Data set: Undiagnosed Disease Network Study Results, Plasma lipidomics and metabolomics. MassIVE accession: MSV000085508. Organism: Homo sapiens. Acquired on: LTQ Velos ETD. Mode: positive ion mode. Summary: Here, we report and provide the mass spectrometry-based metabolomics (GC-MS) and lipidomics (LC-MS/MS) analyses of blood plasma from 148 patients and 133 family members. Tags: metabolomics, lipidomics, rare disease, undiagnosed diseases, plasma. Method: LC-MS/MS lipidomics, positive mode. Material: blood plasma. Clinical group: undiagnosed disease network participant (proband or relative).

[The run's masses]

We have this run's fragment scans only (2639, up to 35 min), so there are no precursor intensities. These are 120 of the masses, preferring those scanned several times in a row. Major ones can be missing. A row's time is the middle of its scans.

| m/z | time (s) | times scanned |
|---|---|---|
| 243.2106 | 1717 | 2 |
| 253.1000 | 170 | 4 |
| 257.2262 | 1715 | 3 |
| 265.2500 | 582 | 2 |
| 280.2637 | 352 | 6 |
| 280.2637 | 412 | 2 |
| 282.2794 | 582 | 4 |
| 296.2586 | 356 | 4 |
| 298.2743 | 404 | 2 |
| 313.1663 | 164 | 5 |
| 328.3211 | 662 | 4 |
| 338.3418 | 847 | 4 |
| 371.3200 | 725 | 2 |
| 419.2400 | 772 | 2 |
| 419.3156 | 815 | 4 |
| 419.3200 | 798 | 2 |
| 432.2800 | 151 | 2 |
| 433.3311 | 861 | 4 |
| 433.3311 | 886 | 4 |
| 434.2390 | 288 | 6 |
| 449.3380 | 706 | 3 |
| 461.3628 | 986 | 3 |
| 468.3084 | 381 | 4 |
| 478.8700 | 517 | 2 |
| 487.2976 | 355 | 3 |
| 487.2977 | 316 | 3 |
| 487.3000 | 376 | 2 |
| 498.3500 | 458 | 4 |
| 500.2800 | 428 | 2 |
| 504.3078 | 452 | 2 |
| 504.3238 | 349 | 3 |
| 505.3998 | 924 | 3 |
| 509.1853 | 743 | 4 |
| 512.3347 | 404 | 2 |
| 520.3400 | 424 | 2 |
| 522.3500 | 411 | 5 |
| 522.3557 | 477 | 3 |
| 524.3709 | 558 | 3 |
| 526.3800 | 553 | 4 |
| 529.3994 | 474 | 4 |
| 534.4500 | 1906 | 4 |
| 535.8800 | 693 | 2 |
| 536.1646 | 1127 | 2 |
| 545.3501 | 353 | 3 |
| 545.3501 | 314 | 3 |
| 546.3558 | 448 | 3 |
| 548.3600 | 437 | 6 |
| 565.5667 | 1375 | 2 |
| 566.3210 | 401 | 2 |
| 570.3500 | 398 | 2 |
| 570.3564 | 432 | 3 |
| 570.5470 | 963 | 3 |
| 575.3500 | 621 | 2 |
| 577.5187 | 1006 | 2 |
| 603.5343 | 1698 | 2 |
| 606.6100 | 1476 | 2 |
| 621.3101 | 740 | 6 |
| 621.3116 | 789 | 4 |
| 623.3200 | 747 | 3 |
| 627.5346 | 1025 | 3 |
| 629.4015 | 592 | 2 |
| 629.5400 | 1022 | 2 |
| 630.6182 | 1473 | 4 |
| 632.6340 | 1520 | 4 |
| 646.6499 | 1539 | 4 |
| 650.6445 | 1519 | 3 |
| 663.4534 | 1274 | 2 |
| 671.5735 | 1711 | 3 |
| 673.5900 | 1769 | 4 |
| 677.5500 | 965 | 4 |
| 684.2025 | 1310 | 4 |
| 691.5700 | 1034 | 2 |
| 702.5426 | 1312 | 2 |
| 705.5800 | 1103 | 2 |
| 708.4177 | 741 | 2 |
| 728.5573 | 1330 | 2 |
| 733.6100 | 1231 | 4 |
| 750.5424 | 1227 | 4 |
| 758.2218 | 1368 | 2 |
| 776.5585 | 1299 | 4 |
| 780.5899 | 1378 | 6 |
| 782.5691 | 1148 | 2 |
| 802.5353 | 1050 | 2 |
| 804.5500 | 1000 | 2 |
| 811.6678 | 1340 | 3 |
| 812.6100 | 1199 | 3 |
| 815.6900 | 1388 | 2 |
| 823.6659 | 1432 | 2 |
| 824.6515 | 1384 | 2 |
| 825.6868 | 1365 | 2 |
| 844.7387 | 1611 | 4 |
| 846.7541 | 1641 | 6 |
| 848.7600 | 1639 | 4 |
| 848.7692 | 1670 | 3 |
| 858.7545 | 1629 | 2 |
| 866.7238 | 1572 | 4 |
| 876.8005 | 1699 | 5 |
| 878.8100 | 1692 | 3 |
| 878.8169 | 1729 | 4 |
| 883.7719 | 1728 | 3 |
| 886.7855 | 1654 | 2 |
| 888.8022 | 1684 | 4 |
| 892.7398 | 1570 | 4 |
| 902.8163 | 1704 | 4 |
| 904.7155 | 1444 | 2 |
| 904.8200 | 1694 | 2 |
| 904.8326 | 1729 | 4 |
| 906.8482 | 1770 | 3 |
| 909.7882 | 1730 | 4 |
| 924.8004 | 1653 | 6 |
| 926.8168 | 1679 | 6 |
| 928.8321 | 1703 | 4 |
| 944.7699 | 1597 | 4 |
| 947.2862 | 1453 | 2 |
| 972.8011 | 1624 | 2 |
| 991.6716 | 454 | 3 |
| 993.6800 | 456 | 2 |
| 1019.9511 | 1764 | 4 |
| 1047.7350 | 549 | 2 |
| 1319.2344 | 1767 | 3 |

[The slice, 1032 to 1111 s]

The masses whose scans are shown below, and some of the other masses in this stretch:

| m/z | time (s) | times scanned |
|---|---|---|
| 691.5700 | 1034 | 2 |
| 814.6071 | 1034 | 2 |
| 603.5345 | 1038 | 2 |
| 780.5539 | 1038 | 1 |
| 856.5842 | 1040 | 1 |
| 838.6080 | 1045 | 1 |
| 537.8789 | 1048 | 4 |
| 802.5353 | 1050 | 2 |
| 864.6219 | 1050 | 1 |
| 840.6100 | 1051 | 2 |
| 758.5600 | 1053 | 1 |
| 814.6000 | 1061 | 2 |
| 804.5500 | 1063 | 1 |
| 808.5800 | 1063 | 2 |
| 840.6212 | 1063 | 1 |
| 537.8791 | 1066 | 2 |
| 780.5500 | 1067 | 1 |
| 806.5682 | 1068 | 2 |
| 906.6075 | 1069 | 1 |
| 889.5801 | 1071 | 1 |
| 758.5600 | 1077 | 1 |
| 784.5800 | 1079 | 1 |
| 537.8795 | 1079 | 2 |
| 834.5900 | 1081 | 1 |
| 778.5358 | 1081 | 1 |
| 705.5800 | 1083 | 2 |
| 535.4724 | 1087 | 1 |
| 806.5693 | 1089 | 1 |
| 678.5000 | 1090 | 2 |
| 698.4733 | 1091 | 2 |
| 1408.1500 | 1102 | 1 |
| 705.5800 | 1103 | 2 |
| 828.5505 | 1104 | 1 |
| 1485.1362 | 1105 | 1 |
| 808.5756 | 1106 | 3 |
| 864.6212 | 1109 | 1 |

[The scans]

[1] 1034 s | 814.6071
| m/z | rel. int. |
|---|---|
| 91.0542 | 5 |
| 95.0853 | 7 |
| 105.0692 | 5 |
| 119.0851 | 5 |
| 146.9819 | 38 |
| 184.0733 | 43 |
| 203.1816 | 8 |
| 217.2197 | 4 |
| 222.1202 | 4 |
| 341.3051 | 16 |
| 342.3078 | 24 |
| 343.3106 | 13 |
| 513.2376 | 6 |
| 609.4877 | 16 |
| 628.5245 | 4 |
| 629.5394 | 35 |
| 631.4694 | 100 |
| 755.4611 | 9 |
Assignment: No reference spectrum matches. No confident formula. By mass alone: 119.0851 C9H11+, 95.0853 C7H11+.

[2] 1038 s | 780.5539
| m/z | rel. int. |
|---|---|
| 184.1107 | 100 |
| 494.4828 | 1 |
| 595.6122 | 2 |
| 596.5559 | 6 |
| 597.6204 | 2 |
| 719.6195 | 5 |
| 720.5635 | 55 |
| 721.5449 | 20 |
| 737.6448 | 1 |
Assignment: Likely the lipid PC 36:5 (C44H78NO8P, [M+H]+). This scan alone may not settle the call.
Peak formulas, by exact mass: 184.1107 = C6H19NO3P+

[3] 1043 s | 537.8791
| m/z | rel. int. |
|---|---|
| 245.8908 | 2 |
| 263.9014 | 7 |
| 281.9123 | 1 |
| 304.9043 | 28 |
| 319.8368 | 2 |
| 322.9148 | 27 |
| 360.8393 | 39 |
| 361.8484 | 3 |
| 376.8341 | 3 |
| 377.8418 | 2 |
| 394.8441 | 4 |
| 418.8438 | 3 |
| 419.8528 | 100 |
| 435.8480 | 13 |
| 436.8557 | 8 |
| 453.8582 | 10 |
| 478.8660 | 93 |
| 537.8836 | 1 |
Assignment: Reads as inorganic or metal-containing ion.

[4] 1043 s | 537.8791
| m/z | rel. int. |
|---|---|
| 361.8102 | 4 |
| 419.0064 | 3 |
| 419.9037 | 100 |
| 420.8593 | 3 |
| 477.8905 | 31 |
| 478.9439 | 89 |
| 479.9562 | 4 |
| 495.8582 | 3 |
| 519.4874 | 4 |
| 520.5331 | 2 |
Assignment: Reads as inorganic or metal-containing ion.

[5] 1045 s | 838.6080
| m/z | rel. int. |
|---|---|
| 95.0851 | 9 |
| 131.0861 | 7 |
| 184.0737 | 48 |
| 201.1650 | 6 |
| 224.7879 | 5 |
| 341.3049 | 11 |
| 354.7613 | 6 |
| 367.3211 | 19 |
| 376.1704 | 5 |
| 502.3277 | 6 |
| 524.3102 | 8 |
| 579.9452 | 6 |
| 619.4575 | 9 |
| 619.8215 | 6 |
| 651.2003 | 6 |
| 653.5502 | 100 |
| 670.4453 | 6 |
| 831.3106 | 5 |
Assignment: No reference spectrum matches. No confident formula. By mass alone: 131.0861 C10H11+, 95.0851 C7H11+.

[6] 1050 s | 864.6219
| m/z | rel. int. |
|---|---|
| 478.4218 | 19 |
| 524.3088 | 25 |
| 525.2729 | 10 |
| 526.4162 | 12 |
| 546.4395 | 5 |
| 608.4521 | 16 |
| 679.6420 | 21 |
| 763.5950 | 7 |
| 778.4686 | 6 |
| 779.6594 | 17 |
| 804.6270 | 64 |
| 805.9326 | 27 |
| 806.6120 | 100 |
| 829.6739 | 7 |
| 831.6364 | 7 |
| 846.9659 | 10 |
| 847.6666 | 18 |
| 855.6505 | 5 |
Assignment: Tentative composition C46H90NO11S+. This scan alone may not settle the call.

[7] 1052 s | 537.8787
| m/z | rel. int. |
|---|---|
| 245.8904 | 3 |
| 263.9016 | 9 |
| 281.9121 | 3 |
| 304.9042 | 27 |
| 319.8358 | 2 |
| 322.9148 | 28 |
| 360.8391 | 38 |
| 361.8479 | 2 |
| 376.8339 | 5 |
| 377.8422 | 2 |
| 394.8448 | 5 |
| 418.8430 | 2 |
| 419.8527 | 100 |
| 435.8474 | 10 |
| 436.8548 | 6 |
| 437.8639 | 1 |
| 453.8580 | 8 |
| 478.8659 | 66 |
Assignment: Reads as inorganic or metal-containing ion.

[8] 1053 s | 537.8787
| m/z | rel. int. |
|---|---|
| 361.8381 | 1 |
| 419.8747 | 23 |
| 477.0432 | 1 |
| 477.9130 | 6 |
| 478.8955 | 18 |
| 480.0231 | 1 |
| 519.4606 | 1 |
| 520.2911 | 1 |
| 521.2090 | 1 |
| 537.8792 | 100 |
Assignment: Reads as inorganic or metal-containing ion.

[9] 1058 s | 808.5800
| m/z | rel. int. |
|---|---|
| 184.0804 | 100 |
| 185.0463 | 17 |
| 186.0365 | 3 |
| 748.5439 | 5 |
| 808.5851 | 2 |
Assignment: Tentative composition C46H81NO8P+. What was isolated is the M+2 isotope of that ion.

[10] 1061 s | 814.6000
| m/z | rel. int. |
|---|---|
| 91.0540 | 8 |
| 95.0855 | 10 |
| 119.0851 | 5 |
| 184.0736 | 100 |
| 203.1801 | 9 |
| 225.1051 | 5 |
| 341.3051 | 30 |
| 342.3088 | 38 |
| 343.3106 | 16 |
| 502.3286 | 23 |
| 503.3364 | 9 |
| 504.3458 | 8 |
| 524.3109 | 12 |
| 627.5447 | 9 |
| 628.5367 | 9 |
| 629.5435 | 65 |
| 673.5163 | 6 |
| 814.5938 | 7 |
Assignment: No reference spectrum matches. No confident formula. By mass alone: 119.0851 C9H11+, 95.0855 C7H11+, 91.0540 C7H7+.

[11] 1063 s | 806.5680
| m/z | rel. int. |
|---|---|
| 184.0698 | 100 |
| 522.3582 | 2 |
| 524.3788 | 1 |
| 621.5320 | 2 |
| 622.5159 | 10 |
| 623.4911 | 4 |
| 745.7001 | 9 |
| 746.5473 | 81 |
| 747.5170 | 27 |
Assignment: Composition C46H81NO8P+; not identified further. Class: Glycerophospholipids.
Peak formulas, by exact mass: 622.5159 = C34H73NO6P+ | 746.5473 = C44H77NO6P+ (C2H4O2 lost) | 747.5170 = C43H74NO7P+•

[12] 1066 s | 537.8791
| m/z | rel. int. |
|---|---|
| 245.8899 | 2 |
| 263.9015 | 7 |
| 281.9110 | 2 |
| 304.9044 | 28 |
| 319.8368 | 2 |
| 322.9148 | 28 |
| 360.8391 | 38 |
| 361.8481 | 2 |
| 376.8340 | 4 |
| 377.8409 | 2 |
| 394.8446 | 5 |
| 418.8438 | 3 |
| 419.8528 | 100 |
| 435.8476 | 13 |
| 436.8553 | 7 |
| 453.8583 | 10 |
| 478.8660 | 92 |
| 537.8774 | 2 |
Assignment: Reads as inorganic or metal-containing ion.

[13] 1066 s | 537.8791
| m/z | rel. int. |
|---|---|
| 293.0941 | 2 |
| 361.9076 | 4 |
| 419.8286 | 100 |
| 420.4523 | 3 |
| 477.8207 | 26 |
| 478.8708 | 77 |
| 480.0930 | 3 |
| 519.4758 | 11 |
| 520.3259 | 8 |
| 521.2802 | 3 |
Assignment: Reads as inorganic or metal-containing ion.

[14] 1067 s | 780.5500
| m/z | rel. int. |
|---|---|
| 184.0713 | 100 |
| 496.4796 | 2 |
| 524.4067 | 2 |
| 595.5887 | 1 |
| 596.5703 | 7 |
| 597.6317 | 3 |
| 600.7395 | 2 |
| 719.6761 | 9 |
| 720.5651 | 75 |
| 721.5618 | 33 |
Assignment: Tentative composition C44H79NO8P+. This scan alone may not settle the call.

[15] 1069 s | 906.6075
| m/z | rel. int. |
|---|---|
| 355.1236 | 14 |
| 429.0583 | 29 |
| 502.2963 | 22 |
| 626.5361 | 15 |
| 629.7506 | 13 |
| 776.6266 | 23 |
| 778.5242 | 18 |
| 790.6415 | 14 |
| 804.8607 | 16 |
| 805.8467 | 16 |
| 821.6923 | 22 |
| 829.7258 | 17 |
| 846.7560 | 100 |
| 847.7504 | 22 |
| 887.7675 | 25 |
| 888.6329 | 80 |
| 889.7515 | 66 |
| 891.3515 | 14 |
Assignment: Tentative composition C47H89NO13P+. Another ion of the same compound would help confirm this. Some main peaks are unassigned, so the spectrum may be mixed.

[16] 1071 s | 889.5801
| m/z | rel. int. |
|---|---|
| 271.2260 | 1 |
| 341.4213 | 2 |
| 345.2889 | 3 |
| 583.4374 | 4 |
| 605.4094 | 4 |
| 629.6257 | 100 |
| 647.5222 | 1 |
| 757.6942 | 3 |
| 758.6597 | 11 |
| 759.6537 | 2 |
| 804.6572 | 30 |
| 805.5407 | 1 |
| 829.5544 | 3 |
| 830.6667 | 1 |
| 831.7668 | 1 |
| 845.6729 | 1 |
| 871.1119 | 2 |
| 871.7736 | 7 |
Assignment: Likely the lipid PI 38:3 (C47H85O13P, [M+H]+). This scan alone may not settle the call.
Peak formulas, by exact mass: 629.6257 = C43H81O2+

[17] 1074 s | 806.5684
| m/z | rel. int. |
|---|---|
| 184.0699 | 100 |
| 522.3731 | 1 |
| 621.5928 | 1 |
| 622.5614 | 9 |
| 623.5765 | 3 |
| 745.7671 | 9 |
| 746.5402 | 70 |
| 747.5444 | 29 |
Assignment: Composition C46H81NO8P+; not identified further. This scan alone may not settle the call.

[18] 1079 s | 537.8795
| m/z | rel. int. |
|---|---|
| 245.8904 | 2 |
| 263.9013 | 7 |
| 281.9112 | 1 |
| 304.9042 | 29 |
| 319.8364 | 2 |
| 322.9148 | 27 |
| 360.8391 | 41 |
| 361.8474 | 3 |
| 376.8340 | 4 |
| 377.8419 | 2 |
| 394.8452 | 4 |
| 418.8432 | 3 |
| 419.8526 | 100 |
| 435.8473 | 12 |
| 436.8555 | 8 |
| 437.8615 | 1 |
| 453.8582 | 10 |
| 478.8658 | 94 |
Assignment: Reads as inorganic or metal-containing ion.

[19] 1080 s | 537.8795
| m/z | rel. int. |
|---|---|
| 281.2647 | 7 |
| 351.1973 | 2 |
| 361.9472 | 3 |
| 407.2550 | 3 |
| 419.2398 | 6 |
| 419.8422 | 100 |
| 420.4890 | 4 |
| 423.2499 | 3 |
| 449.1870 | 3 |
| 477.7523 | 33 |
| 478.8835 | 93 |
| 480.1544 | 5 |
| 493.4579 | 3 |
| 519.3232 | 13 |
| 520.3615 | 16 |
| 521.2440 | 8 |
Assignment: Reads as inorganic or metal-containing ion. This scan alone may not settle the call.

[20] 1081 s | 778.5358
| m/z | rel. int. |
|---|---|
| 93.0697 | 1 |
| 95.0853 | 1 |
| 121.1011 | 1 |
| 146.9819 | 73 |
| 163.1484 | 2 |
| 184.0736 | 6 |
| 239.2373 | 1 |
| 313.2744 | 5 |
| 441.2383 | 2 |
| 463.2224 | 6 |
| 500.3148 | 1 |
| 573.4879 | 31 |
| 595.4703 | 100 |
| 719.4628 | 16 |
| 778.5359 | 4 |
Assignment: Tentative composition C42H78NNaO8P+. Class: Glycerophospholipids.
Peak formulas, by exact mass: 146.9819 = C2H5NaO4P+ | 313.2744 = C19H37O3+ | 463.2224 = C23H37NaO6P+ | 719.4628 = C39H69NaO8P+ (C3H9N lost) | 778.5359 = precursor

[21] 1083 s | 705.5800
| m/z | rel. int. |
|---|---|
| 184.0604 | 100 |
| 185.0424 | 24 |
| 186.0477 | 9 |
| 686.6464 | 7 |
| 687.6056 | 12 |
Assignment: Tentative composition C40H82O7P+. This scan alone may not settle the call. Some main peaks are unassigned, so the spectrum may be mixed.

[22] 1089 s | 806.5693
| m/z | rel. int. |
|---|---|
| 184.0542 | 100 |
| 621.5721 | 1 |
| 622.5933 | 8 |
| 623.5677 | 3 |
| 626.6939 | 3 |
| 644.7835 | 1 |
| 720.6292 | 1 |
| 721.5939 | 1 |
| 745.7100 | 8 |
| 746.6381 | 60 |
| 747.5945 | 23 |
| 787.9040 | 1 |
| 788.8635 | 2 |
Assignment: Tentative composition C46H81NO8P+. This scan alone may not settle the call. Some main peaks are unassigned, so the spectrum may be mixed.

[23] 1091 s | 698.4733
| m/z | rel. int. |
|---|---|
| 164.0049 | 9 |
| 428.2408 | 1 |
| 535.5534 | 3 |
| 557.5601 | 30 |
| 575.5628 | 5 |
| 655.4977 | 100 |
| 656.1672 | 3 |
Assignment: Tentative composition C36H70NNaO8P+.

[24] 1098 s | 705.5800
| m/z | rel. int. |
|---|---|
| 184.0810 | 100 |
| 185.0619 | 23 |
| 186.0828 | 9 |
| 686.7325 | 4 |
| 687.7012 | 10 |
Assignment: Tentative composition C40H82O7P+. This scan alone may not settle the call. Some main peaks are unassigned, so the spectrum may be mixed.

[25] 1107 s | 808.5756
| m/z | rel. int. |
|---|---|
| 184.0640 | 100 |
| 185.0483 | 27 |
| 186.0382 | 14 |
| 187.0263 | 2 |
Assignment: Tentative composition C46H81NO8P+. What was isolated is the M+2 isotope of that ion.

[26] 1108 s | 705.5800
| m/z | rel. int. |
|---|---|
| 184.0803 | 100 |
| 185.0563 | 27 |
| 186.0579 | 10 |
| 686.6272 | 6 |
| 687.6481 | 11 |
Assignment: Tentative composition C40H82O7P+. This scan alone may not settle the call. Some main peaks are unassigned, so the spectrum may be mixed.

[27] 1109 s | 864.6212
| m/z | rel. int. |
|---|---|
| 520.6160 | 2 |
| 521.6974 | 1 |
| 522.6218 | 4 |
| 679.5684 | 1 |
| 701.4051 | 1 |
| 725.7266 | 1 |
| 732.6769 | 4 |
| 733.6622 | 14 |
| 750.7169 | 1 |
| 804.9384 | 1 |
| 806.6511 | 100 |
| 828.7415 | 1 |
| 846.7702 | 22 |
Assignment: Tentative composition C46H88NO13+. What was isolated is the M+2 isotope of that ion.

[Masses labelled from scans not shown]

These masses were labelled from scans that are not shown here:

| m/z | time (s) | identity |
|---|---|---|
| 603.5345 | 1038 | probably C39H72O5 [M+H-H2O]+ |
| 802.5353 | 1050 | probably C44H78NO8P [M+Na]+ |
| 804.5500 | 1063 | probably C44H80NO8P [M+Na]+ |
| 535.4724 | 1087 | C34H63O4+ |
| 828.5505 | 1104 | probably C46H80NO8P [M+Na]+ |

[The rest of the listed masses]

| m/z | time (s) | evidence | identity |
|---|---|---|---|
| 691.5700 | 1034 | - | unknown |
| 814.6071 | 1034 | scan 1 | unknown |
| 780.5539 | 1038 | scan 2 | likely PC 36:5, C44H78NO8P [M+H]+ |
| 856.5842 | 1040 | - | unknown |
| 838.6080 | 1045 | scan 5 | unknown |
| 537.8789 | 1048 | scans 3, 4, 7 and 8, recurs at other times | probably an inorganic or metal-containing ion (perhaps background, or a peak's tail) |
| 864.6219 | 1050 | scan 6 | tentatively C46H90NO11S+ |
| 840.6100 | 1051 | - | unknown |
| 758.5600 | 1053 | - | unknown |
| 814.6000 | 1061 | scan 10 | unknown |
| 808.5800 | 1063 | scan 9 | perhaps an isotope peak of C46H81NO8P+ |
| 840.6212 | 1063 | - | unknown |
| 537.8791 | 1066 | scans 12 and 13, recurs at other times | probably an inorganic or metal-containing ion (perhaps background, or a peak's tail) |
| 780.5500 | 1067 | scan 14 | tentatively C44H79NO8P+ |
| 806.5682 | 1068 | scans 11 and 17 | C46H81NO8P+ |
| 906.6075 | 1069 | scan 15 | tentatively C47H89NO13P+ (the spectrum may be mixed) |
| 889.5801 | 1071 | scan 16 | likely PI 38:3, C47H85O13P [M+H]+ |
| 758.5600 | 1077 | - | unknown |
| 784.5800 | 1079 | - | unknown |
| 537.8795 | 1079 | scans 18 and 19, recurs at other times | probably an inorganic or metal-containing ion (perhaps background, or a peak's tail) |
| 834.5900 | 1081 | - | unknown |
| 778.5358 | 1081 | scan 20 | tentatively C42H78NNaO8P+ |
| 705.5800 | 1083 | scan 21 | tentatively C40H82O7P+ (the spectrum may be mixed) |
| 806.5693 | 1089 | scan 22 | tentatively C46H81NO8P+ (the spectrum may be mixed) |
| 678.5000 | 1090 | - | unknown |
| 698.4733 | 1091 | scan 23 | tentatively C36H70NNaO8P+ |
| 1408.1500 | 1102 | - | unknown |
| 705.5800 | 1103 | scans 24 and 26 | tentatively C40H82O7P+ (the spectrum may be mixed) |
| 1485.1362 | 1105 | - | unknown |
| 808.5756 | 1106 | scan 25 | perhaps an isotope peak of C46H81NO8P+ |
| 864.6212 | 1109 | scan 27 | perhaps an isotope peak of C46H88NO13+ |